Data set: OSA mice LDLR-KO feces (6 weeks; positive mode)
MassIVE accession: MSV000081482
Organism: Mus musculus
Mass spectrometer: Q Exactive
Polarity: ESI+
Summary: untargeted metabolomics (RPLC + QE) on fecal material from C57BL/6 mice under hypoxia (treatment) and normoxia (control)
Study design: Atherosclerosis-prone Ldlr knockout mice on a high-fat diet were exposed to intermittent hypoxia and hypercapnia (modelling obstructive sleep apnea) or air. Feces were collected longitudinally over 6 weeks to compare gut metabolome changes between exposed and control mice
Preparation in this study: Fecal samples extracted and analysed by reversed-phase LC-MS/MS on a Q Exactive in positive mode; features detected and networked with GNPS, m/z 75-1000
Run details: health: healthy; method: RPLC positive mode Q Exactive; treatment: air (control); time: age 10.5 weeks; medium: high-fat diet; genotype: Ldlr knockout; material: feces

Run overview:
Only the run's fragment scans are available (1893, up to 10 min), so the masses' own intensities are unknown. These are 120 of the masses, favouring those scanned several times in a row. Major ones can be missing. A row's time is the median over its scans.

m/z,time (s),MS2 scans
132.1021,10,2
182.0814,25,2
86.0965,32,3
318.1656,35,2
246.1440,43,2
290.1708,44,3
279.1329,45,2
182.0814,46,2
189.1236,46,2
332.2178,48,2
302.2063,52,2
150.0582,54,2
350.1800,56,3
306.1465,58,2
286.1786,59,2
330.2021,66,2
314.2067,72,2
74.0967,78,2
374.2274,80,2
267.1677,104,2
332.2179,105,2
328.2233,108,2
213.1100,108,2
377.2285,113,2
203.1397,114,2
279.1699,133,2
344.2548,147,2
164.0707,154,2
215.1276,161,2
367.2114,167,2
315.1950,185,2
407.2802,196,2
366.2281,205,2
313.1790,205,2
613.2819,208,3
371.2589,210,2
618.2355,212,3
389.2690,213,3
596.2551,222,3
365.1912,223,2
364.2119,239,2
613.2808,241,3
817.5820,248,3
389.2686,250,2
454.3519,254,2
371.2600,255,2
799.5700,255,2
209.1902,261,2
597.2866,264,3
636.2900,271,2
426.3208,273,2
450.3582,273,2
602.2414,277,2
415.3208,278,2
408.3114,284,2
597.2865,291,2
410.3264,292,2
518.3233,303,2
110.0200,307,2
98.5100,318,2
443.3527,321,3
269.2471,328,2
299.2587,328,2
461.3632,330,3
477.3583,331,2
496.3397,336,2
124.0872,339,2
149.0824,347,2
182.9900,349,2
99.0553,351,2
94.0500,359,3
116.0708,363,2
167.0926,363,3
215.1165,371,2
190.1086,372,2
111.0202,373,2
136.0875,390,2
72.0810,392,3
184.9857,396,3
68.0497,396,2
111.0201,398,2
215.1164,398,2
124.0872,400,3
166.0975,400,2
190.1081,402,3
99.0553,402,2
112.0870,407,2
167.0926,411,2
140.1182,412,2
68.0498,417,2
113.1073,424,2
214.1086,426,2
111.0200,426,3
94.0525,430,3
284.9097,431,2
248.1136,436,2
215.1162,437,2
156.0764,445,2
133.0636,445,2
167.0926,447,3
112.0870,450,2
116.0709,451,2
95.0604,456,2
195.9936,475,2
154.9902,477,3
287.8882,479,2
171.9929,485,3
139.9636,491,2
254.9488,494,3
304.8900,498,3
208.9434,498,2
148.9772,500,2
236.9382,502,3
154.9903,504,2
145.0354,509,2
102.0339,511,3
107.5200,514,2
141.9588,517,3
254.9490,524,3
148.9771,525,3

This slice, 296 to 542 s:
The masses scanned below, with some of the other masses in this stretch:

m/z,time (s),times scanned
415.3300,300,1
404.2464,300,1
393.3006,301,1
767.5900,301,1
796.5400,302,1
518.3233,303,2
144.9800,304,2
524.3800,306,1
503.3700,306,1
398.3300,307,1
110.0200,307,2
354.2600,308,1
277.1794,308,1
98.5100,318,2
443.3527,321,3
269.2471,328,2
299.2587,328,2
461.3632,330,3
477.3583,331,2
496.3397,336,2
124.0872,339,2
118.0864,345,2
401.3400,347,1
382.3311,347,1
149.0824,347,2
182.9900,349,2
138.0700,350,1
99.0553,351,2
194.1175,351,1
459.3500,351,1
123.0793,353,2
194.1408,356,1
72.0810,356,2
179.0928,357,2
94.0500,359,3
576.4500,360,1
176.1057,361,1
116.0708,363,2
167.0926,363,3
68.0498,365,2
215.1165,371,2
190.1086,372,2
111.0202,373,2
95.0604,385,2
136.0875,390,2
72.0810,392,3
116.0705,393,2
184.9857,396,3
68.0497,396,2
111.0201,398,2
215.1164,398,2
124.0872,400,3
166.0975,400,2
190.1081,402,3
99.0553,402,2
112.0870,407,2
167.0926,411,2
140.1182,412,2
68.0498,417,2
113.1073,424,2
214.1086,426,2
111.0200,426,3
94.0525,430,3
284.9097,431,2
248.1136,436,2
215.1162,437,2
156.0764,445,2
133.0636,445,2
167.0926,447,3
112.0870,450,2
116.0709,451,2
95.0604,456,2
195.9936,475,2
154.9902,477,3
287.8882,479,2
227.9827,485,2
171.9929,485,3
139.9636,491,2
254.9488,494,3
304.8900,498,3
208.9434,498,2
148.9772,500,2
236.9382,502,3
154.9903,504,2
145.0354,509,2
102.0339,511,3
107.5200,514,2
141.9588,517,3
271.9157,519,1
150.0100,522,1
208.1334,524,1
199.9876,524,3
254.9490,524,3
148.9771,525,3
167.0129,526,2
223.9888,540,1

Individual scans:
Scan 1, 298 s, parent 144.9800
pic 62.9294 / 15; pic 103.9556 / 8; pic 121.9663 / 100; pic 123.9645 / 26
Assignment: Likely inorganic or metal-containing ion.

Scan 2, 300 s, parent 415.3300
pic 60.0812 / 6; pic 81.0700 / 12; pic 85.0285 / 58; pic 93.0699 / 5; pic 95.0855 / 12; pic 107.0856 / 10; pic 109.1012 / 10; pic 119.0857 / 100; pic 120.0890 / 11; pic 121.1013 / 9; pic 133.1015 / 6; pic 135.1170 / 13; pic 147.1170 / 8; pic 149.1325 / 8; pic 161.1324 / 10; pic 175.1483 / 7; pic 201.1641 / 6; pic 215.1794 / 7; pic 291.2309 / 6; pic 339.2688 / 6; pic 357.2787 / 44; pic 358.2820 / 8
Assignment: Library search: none. Ranked ion formulas (unconfirmed): C26H43N2O2+ 0.33. Low-mass fragments fit 161.1324 C12H17+, 149.1325 C11H17+, 147.1170 C11H15+, 135.1170 C10H15+, 133.1015 C10H13+, 121.1013 C9H13+, 119.0857 C9H11+, 109.1012 C8H13+, 107.0856 C8H11+, 95.0855 C7H11+, 93.0699 C7H9+, 85.0285 C4H5O2+, 81.0700 C6H9+, 60.0812 C3H10N+.

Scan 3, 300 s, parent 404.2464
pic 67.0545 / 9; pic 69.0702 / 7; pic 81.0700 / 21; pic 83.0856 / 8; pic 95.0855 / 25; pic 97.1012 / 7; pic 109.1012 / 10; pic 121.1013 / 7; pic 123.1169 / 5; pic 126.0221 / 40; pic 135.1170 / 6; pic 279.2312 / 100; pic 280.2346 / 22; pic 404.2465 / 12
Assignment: Best ion formula, uncertain: C20H38NO5S+.
Peak formulas, by exact mass:
- 404.2465 C20H38NO5S+ (precursor)
- 279.2312 C18H31O2+
- 135.1170 C10H15+
- 126.0221 C2H8NO3S+
- 123.1169 C9H15+
- 121.1013 C9H13+
- 109.1012 C8H13+
- 97.1012 C7H13+
- 95.0855 C7H11+
- 83.0856 C6H11+
- 81.0700 C6H9+
- 69.0702 C5H9+
- 67.0545 C5H7+

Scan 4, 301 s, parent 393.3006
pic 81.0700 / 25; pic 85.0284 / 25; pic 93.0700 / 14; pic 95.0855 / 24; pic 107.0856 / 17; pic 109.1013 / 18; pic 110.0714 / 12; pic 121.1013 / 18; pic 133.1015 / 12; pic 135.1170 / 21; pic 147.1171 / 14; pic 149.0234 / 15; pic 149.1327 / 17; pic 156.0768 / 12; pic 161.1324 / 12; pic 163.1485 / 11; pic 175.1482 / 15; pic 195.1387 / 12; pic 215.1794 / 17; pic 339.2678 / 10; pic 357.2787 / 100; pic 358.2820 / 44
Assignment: Likely formula C24H40O4 ([M+H]+, ion C24H41O4+). Class: Steroids and steroid derivatives.
Peak formulas, by exact mass:
- 357.2787 C24H37O2+ (loss of 2 H2O)
- 339.2678 C24H35O+ (loss of 3 H2O)
- 215.1794 C16H23+
- 195.1387 C12H19O2+
- 175.1482 C13H19+
- 163.1485 C12H19+
- 161.1324 C12H17+
- 149.1327 C11H17+
- 149.0234 C8H5O3+
- 147.1171 C11H15+
- 135.1170 C10H15+
- 133.1015 C10H13+
- 121.1013 C9H13+
- 109.1013 C8H13+
- 107.0856 C8H11+
- 95.0855 C7H11+
- 93.0700 C7H9+
- 85.0284 C4H5O2+
- 81.0700 C6H9+
Candidates, with the chance of each:
- Hyodeoxycholic acid, CC(CCC(=O)O)C1CCC2C3CC(O)C4CC(O)CCC4(C)C3CCC12C as [M+H]+, p=0.07
- 1beta,3alpha-Dihydroxy-5beta-cholan-24-oic Acid, CC(CCC(=O)O)C1CCC2C3CCC4CC(O)CC(O)C4(C)C3CCC12C as [M+H]+, p=0.06
- Deoxycholic acid, CC(CCC(=O)O)C1CCC2C3CCC4CC(O)CCC4(C)C3CC(O)C12C as [M+H]+, p=0.06
- CC(CCC(=O)O)C1CCC(C)C2C(O)CC3CC(O)CCC3(C)C2CC(O)C1 as [M+H-H2O]+, p=0.06
- CC(CCC(=O)O)C1CCC2C3CCC4CC(O)CCC4(C)C3C(O)CC12C as [M+H]+, p=0.05
- none of these, p=0.70

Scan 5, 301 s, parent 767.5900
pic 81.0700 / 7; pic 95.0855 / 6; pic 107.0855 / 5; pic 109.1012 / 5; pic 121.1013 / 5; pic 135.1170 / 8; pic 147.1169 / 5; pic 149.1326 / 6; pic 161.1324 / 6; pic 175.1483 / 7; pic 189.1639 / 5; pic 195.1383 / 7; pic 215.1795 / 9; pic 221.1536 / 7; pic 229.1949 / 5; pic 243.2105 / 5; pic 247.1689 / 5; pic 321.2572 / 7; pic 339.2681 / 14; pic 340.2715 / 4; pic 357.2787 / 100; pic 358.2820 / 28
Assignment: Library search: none. No confident formula. Low-mass fragments fit 161.1324 C12H17+, 149.1326 C11H17+, 147.1169 C11H15+, 135.1170 C10H15+, 121.1013 C9H13+, 95.0855 C7H11+, 81.0700 C6H9+.

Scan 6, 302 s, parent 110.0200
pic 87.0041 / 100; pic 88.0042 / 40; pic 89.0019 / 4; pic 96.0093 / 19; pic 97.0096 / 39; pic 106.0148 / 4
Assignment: Likely inorganic or metal-containing ion. A better scan would help confirm this.

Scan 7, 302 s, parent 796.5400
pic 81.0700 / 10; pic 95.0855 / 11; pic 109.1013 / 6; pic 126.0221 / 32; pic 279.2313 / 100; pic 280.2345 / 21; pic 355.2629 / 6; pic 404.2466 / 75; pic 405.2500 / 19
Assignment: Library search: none. No confident formula. Low-mass fragments fit 109.1013 C8H13+, 95.0855 C7H11+, 81.0700 C6H9+.

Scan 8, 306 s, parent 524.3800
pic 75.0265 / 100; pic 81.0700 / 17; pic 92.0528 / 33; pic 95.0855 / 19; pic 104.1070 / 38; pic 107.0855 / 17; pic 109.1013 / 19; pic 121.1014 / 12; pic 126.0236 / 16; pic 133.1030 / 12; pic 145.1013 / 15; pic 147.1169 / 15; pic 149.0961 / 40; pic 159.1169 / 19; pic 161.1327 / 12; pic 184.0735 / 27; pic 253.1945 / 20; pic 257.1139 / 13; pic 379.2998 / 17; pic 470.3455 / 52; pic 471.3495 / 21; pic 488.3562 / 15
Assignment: Best ion formula, uncertain: C30H54NO4S+. A better scan would help confirm this.
Peak formulas, by exact mass:
- 488.3562 C30H50NO2S+ (loss of 2 H2O)
- 470.3455 C30H48NOS+ (loss of 3 H2O)
- 379.2998 C27H39O+
- 253.1945 C19H25+
- 161.1327 C12H17+
- 159.1169 C12H15+
- 149.0961 C10H13O+
- 147.1169 C11H15+
- 145.1013 C11H13+
- 121.1014 C9H13+
- 109.1013 C8H13+
- 107.0855 C8H11+
- 104.1070 C5H14NO+
- 95.0855 C7H11+
- 92.0528 C3H10NS+
- 81.0700 C6H9+
- 75.0265 C3H7S+
Candidates for C30H53NO4S [M+H]+, with the chance of each:
- CSCCNC(=O)C(C)CCCC(C)C1CCC2C3C(O)CC4CC(O)CCC4(C)C3CC(O)C12C (in silico), p=0.14
- none of these, p=0.86

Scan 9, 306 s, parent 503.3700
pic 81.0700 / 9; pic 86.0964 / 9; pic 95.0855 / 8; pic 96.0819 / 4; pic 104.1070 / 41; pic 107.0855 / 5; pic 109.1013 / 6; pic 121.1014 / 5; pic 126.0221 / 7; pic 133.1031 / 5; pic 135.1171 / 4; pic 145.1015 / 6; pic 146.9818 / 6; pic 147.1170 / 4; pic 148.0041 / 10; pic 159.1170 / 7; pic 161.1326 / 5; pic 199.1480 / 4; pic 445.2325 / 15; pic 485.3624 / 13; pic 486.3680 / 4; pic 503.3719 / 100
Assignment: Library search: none. No confident formula. Losses from the precursor: H2O to 485.3624. Low-mass fragments fit 161.1326 C12H17+, 159.1170 C12H15+, 147.1170 C11H15+, 145.1015 C11H13+, 135.1171 C10H15+, 121.1014 C9H13+, 109.1013 C8H13+, 107.0855 C8H11+, 104.1070 C5H14NO+, 96.0819 C6H10N+, 95.0855 C7H11+, 86.0964 C5H12N+, 81.0700 C6H9+.

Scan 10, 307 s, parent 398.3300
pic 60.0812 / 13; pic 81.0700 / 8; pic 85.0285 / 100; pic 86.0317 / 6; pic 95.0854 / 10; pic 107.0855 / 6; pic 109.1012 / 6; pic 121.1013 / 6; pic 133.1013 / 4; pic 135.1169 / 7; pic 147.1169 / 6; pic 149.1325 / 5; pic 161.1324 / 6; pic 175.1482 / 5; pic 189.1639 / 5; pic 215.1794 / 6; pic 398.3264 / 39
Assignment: Best ion formula, uncertain: C23H44NO4+.
Peak formulas, by exact mass:
- 398.3264 C23H44NO4+ (precursor)
- 215.1794 C16H23+
- 189.1639 C14H21+
- 175.1482 C13H19+
- 161.1324 C12H17+
- 149.1325 C11H17+
- 147.1169 C11H15+
- 135.1169 C10H15+
- 133.1013 C10H13+
- 121.1013 C9H13+
- 109.1012 C8H13+
- 107.0855 C8H11+
- 95.0854 C7H11+
- 85.0285 C4H5O2+
- 81.0700 C6H9+
- 60.0812 C3H10N+

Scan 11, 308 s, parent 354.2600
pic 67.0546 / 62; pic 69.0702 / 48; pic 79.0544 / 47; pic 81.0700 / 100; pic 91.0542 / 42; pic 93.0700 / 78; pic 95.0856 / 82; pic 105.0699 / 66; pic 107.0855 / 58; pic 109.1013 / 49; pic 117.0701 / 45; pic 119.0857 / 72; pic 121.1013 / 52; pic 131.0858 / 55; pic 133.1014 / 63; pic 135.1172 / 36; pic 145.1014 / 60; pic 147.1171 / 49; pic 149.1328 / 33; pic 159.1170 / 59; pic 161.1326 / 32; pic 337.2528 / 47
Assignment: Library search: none. No confident formula. Low-mass fragments fit 161.1326 C12H17+, 149.1328 C11H17+, 147.1171 C11H15+, 145.1014 C11H13+, 135.1172 C10H15+, 133.1014 C10H13+, 131.0858 C10H11+, 121.1013 C9H13+, 119.0857 C9H11+, 117.0701 C9H9+, 109.1013 C8H13+, 107.0855 C8H11+, 105.0699 C8H9+, 95.0856 C7H11+, 93.0700 C7H9+, 91.0542 C7H7+, 81.0700 C6H9+, 79.0544 C6H7+, 69.0702 C5H9+, 67.0546 C5H7+.

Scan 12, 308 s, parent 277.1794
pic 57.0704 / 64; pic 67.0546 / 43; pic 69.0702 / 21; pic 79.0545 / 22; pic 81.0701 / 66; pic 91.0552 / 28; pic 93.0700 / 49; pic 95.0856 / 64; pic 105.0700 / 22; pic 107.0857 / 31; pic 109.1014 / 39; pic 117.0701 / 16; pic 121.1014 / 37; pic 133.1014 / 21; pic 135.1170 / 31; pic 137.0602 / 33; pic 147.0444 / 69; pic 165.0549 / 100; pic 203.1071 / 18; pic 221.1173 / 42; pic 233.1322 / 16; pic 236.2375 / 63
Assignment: [M+H]+ of C17H24O3; best candidate, uncertain: 3,5-Di-tert-butyl-4-hydroxycinnamic acid, (E)-, CC(C)(C)c1cc(C=CC(=O)O)cc(C(C)(C)C)c1O.
Peak formulas, by exact mass:
- 221.1173 C13H17O3+ (loss of C4H8)
- 203.1071 C13H15O2+ (loss of C4H10O)
- 165.0549 C9H9O3+
- 147.0444 C9H7O2+
- 137.0602 C8H9O2+
- 135.1170 C10H15+
- 133.1014 C10H13+
- 121.1014 C9H13+
- 117.0701 C9H9+
- 109.1014 C8H13+
- 107.0857 C8H11+
- 105.0700 C8H9+
- 95.0856 C7H11+
- 93.0700 C7H9+
- 91.0552 C7H7+
- 81.0701 C6H9+
- 79.0545 C6H7+
- 69.0702 C5H9+
- 67.0546 C5H7+
- 57.0704 C4H9+
Candidates for C17H24O3 [M+H]+, with the chance of each:
- 3,5-Di-tert-butyl-4-hydroxycinnamic acid, (E)-, CC(C)(C)c1cc(C=CC(=O)O)cc(C(C)(C)C)c1O, p=0.67
- 1-(3,5-ditert-butyl-4-hydroxyphenyl)propane-1,2-dione, CC(=O)C(=O)c1cc(C(C)(C)C)c(O)c(C(C)(C)C)c1, p=0.05
- 3-(2,3-ditert-butyl-4-hydroxyphenyl)prop-2-enoic acid, CC(C)(C)c1c(O)ccc(C=CC(=O)O)c1C(C)(C)C, p=0.04
- none of these, p=0.24

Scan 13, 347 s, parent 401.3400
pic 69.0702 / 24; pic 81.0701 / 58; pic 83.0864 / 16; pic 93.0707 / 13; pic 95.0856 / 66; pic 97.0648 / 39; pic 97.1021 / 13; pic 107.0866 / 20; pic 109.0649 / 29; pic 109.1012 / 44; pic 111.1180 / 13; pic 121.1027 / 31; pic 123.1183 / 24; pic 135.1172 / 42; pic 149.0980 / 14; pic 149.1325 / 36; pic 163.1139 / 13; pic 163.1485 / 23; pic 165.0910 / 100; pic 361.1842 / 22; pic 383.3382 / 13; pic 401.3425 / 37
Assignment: Likely formula C27H44O2 ([M+H]+, ion C27H45O2+).
Peak formulas, by exact mass:
- 401.3425 C27H45O2+ (precursor)
- 165.0910 C10H13O2+
- 163.1485 C12H19+
- 149.1325 C11H17+
- 135.1172 C10H15+
- 111.1180 C8H15+
- 109.1012 C8H13+
- 109.0649 C7H9O+
- 107.0866 C8H11+
- 97.1021 C7H13+
- 97.0648 C6H9O+
- 95.0856 C7H11+
- 93.0707 C7H9+
- 83.0864 C6H11+
- 81.0701 C6H9+
- 69.0702 C5H9+
Candidates for C27H44O2 [M+H]+, with the chance of each:
- CC(=CO)C(=O)CCC(C)C1CCC2C3CCC4CCCCC4(C)C3CCC12C, p=0.08
- Gefarnate, CC(C)=CCCC(C)=CCCC(C)=CCCC(=O)OCC=C(C)CCC=C(C)C, p=0.05
- CC(CCCC(C)C1CCC2C3CCC4C=CCCC4(C)C3CCC12C)C(=O)O (in silico), p=0.03
- none of these, p=0.84

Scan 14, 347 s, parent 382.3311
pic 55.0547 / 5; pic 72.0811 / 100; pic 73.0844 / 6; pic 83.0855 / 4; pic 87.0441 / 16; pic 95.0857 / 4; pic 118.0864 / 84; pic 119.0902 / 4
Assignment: A weak lead: FA 18:1 amide of valine, C23H43NO3, [M+H]+.
Peak formulas, by exact mass:
- 118.0864 C5H12NO2+
- 95.0857 C7H11+
- 87.0441 C4H7O2+
- 83.0855 C6H11+
- 72.0811 C4H10N+
- 55.0547 C4H7+

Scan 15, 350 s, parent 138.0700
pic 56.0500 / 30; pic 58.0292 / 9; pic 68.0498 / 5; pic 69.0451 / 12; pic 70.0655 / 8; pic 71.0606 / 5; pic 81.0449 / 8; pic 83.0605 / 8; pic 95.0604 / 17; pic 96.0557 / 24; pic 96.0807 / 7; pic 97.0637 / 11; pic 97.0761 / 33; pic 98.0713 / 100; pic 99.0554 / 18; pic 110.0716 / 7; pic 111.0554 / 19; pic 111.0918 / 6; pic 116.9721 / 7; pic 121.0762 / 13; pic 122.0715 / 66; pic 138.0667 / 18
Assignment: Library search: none. No confident formula.

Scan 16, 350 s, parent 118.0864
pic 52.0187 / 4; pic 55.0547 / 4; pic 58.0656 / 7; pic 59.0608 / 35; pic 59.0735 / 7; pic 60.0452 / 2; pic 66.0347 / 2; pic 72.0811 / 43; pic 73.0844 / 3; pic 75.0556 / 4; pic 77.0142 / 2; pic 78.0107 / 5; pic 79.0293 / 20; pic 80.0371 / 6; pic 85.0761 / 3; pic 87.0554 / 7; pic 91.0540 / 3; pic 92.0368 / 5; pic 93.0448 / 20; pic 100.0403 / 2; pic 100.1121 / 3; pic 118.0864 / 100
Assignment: Ion formula C5H12NO2+; adduct and structure open.

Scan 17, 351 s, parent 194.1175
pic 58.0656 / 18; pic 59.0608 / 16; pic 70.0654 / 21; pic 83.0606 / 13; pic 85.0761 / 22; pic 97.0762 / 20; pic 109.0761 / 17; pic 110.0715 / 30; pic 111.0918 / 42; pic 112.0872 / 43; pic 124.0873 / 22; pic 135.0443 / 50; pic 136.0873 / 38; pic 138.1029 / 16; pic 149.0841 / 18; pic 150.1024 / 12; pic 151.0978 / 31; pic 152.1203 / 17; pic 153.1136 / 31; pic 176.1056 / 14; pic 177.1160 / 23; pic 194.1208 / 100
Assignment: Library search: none. No confident formula. Losses from the precursor: C3H9N to 135.0443. Low-mass fragments fit 85.0761 C4H9N2+, 70.0654 C4H8N+, 59.0608 C2H7N2+, 58.0656 C3H8N+.

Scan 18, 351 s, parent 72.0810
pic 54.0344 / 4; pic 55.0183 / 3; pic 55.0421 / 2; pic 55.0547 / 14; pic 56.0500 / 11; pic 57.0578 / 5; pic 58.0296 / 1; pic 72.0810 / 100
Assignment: Likely formula C4H9N ([M+H]+, ion C4H10N+).
Peak formulas, by exact mass:
- 72.0810 C4H10N+ (precursor)
- 56.0500 C3H6N+ (loss of CH4)
- 55.0547 C4H7+ (loss of NH3)
Candidates for C4H9N [M+H]+, with the chance of each:
- Pyrrolidine, C1CCNC1, p=0.26
- 3-Buten-1-amine, C=CCCN, p=0.08
- cyclopropyl(methanidyl)azanium, [CH2-][NH2+]C1CC1, p=0.03
- none of these, p=0.63

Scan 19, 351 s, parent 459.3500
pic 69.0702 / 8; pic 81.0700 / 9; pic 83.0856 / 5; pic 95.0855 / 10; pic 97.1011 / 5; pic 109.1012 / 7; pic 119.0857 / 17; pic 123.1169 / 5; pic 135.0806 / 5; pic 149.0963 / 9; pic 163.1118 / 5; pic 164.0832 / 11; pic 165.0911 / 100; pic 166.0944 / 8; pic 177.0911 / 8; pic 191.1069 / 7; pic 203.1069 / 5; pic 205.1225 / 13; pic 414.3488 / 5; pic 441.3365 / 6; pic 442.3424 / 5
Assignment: Likely formula C29H46O4 ([M+H]+, ion C29H47O4+).
Peak formulas, by exact mass:
- 441.3365 C29H45O3+ (loss of H2O)
- 205.1225 C13H17O2+
- 203.1069 C13H15O2+
- 191.1069 C12H15O2+
- 177.0911 C11H13O2+
- 165.0911 C10H13O2+
- 164.0832 C10H12O2+•
- 163.1118 C11H15O+
- 149.0963 C10H13O+
- 135.0806 C9H11O+
- 123.1169 C9H15+
- 119.0857 C9H11+
- 109.1012 C8H13+
- 97.1011 C7H13+
- 95.0855 C7H11+
- 83.0856 C6H11+
- 81.0700 C6H9+
- 69.0702 C5H9+

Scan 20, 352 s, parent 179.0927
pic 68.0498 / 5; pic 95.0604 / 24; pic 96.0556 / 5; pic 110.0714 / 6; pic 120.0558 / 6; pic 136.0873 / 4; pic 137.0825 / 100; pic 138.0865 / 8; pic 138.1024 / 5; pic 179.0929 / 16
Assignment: Likely formula C8H10N4O ([M+H]+, ion C8H11N4O+).
Peak formulas, by exact mass:
- 179.0929 C8H11N4O+ (precursor)
- 137.0825 C6H9N4+ (loss of C2H2O)
- 136.0873 C7H10N3+ (loss of HNCO)
- 120.0558 C6H6N3+ (loss of C2H5NO)
- 110.0714 C5H8N3+ (loss of C3H3NO)
- 96.0556 C4H6N3+ (loss of C4H5NO)
- 95.0604 C5H7N2+ (loss of C3H4N2O)
- 68.0498 C4H6N+

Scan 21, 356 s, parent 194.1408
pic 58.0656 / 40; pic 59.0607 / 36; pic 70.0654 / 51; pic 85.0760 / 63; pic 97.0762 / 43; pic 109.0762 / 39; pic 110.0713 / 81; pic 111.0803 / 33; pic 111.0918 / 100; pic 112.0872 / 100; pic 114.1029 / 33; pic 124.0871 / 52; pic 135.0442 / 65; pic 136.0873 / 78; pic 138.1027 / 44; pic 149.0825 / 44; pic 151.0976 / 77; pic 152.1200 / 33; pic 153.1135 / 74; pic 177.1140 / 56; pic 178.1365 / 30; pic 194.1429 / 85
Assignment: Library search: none. Ranked ion formulas (unconfirmed): C9H16N5+ 0.76. The first would be C9H15N5 as [M+H]+. If C9H16N5+: fragment formulas: 153.1135 C7H13N4+, 151.0976 C7H11N4+, 149.0825 C7H9N4+, 138.1027 C7H12N3+, 136.0873 C7H10N3+, 124.0871 C6H10N3+, 114.1029 C5H12N3+, 112.0872 C5H10N3+, 111.0918 C6H11N2+, 110.0713 C5H8N3+, 109.0762 C6H9N2+, 97.0762 C5H9N2+, 85.0760 C4H9N2+, 70.0654 C4H8N+, 59.0607 C2H7N2+, 58.0656 C3H8N+. Losses from the precursor: NH3 to 177.1140, C2H7N to 149.0825.

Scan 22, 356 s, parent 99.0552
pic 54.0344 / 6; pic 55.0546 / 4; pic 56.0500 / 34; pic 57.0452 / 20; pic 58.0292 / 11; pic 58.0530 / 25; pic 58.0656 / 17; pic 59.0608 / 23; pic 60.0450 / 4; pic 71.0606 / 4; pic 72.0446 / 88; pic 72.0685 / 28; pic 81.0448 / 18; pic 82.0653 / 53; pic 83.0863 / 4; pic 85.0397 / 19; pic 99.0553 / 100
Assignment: Likely formula C4H6N2O ([M+H]+, ion C4H7N2O+).
Peak formulas, by exact mass:
- 99.0553 C4H7N2O+ (precursor)
- 85.0397 C3H5N2O+ (loss of CH2)
- 81.0448 C4H5N2+ (loss of H2O)
- 72.0446 C3H6NO+ (loss of HCN)
- 71.0606 C3H7N2+ (loss of CO)
- 60.0450 C2H6NO+ (loss of C2HN)
- 58.0292 C2H4NO+ (loss of C2H3N)
- 57.0452 C2H5N2+ (loss of C2H2O)
- 56.0500 C3H6N+ (loss of HNCO)
- 54.0344 C3H4N+ (loss of CH3NO)

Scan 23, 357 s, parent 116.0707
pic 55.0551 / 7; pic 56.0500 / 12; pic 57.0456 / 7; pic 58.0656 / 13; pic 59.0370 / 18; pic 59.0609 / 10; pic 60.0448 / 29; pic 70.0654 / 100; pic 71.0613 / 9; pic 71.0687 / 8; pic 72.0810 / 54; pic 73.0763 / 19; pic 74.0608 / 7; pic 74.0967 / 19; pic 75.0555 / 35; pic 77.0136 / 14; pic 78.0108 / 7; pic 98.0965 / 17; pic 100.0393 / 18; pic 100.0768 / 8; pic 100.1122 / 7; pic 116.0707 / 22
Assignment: Likely Proline, O=C(O)C1CCCN1 (C5H9NO2, [M+H]+).
Peak formulas, by exact mass:
- 116.0707 C5H10NO2+ (precursor)
- 100.0393 C4H6NO2+ (loss of CH4)
- 74.0608 C3H8NO+ (loss of C2H2O)
- 72.0810 C4H10N+ (loss of CO2)
- 70.0654 C4H8N+ pyrrolinium (proline/pyrrolidine immonium)
- 60.0448 C2H6NO+ (loss of C3H4O)
- 58.0656 C3H8N+ (loss of C2H2O2)
- 56.0500 C3H6N+ (loss of C2H4O2)
- 55.0551 C4H7+ (loss of CH3NO2)
Candidates for C5H9NO2 [M+H]+, with the chance of each:
- Proline, O=C(O)C1CCCN1, p=0.71
- 2-(prop-1-enylamino)acetic acid, CC=CNCC(=O)O, p=0.05
- none of these, p=0.24

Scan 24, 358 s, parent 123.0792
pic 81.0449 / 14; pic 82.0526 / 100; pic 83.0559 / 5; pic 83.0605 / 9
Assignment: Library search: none. No confident formula. Low-mass fragments fit 83.0605 C4H7N2+, 81.0449 C4H5N2+.

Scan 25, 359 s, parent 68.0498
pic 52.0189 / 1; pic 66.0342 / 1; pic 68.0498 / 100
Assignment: Likely formula C4H5N ([M+H]+, ion C4H6N+).
Peak formulas, by exact mass:
- 68.0498 C4H6N+ (precursor)
- 52.0189 C3H2N+ (loss of CH4)
Candidates for C4H5N [M+H]+, with the chance of each:
- Pyrrole, c1cc[nH]c1, p=0.12
- none of these, p=0.88

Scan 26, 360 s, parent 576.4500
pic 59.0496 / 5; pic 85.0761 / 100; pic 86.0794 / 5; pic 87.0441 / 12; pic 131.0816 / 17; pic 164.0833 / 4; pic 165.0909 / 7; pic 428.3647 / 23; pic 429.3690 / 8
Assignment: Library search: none. No confident formula. Low-mass fragments fit 87.0441 C4H7O2+, 85.0761 C4H9N2+, 59.0496 C3H7O+.

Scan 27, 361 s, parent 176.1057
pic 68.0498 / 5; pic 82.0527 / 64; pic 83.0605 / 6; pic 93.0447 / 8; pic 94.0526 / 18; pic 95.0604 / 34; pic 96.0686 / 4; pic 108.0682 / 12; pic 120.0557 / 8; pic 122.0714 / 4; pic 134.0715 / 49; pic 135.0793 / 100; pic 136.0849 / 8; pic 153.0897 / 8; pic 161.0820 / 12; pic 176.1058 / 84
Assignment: Best ion formula, uncertain: C9H15NNaO+. This ion alone may not settle the call.
Peak formulas, by exact mass:
- 176.1058 C9H15NNaO+ (precursor)
- 135.0793 C7H12NaO+ (loss of C2H3N)
- 68.0498 C4H6N+

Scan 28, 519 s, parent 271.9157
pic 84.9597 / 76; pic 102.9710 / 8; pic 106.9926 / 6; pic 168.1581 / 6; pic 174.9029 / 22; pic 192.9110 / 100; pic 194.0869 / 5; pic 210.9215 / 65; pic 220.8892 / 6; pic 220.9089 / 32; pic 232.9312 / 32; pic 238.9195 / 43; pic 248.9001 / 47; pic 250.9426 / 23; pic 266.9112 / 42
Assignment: Likely inorganic or metal-containing ion.

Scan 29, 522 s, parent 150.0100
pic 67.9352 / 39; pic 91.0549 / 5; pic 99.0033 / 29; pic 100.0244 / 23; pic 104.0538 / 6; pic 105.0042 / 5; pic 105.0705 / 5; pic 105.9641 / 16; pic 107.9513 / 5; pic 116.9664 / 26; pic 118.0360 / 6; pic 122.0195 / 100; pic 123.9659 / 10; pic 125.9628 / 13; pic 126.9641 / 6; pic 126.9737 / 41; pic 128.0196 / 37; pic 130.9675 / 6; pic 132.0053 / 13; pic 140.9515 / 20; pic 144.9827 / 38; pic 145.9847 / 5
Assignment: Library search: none. No confident formula.

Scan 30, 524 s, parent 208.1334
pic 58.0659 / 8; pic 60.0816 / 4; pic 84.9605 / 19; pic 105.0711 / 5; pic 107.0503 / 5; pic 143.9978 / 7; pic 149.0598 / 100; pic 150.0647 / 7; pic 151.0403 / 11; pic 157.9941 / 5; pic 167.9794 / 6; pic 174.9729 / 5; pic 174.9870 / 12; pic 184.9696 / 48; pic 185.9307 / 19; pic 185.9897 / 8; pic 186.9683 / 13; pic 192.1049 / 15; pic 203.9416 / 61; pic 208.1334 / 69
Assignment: Best ion formula, uncertain: C12H18NO2+. Much of the strong signal is not assigned to this ion.

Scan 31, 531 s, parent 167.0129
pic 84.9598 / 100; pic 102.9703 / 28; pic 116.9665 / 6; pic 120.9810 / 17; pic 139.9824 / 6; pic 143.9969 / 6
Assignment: Likely inorganic or metal-containing ion.

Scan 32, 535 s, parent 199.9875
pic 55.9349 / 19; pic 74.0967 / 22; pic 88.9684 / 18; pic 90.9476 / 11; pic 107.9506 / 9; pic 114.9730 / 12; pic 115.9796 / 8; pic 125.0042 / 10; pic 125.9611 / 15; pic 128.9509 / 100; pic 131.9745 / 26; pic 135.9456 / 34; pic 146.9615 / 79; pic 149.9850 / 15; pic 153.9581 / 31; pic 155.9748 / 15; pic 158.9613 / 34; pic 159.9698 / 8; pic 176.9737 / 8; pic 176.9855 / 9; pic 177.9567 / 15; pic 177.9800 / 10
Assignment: Likely inorganic or metal-containing ion.

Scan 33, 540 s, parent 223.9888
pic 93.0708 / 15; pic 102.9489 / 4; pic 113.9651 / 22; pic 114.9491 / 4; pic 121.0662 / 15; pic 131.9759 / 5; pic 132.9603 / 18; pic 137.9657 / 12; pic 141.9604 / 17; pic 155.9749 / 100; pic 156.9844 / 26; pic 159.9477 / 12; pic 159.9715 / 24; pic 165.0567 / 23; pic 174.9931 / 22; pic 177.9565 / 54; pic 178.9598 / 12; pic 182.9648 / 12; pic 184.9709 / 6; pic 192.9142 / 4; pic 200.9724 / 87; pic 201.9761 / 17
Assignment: Likely inorganic or metal-containing ion.

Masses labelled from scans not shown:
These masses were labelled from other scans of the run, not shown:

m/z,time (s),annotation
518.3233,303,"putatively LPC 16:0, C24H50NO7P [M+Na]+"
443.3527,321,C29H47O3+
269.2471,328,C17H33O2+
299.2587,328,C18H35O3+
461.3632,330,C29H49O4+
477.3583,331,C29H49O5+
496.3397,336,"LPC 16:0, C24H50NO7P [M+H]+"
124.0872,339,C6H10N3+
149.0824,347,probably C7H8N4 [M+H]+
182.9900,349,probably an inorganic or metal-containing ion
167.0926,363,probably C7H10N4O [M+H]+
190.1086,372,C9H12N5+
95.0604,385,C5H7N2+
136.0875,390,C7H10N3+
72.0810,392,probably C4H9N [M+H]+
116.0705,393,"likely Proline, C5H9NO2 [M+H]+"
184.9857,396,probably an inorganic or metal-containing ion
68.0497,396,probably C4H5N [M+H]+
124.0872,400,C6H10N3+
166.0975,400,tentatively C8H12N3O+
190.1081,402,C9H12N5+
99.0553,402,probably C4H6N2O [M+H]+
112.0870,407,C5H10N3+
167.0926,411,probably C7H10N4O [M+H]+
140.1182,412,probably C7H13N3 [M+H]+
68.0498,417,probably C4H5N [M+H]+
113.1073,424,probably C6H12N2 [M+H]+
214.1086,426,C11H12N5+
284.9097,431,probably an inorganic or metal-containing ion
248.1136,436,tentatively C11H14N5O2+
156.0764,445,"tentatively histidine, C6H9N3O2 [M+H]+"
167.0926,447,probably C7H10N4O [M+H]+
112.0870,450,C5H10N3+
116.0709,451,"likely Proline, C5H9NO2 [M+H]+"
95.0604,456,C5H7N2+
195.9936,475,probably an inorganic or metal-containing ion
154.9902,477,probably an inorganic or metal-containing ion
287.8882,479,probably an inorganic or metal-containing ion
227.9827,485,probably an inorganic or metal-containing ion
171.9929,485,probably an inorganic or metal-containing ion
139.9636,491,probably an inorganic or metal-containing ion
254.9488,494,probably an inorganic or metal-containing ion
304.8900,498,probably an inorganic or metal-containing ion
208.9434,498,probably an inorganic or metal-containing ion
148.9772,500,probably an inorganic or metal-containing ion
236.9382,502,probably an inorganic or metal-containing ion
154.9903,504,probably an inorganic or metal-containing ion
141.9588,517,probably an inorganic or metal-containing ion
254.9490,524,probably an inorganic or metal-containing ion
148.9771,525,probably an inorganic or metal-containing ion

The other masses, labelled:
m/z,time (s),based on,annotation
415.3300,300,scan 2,unassigned
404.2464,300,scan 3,tentatively C20H38NO5S+
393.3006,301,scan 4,probably C24H40O4 [M+H]+
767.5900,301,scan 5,unassigned
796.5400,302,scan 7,unassigned
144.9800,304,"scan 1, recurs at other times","probably an inorganic or metal-containing ion (perhaps background, or a peak's tail)"
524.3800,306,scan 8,tentatively C30H54NO4S+
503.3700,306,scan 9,unassigned
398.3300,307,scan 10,tentatively C23H44NO4+
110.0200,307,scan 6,probably an inorganic or metal-containing ion
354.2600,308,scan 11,unassigned
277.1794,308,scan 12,"tentatively 3,5-Di-tert-butyl-4-hydroxycinnamic acid, (E)-, C17H24O3 [M+H]+, usually a lab contaminant"
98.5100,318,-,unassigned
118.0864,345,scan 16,probably C5H12NO2+
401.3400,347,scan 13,probably C27H44O2 [M+H]+
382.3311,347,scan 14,"tentatively FA 18:1 amide of valine, C23H43NO3 [M+H]+"
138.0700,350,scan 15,unassigned
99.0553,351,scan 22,probably C4H6N2O [M+H]+
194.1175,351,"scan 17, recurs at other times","unassigned (perhaps background, or a peak's tail)"
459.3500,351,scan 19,probably C29H46O4 [M+H]+
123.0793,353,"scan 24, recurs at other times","unassigned (perhaps background, or a peak's tail)"
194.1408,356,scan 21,unassigned
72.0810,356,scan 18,probably C4H9N [M+H]+
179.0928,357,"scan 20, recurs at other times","probably C8H10N4O [M+H]+ (perhaps background, or a peak's tail)"
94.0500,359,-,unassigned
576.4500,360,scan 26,unassigned
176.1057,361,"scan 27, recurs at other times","tentatively C9H15NNaO+ (perhaps background, or a peak's tail)"
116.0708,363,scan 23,"likely Proline, C5H9NO2 [M+H]+"
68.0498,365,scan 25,probably C4H5N [M+H]+
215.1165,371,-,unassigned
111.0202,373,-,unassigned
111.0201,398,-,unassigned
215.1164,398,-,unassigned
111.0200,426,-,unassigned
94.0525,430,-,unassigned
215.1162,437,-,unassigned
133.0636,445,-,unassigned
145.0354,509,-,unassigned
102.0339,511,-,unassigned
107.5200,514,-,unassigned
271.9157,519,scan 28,probably an inorganic or metal-containing ion
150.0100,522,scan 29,unassigned
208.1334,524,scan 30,tentatively C12H18NO2+ (the spectrum may be mixed)
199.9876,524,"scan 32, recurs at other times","probably an inorganic or metal-containing ion (perhaps background, or a peak's tail)"
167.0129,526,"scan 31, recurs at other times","probably an inorganic or metal-containing ion (perhaps background, or a peak's tail)"
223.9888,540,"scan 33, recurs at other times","probably an inorganic or metal-containing ion (perhaps background, or a peak's tail)"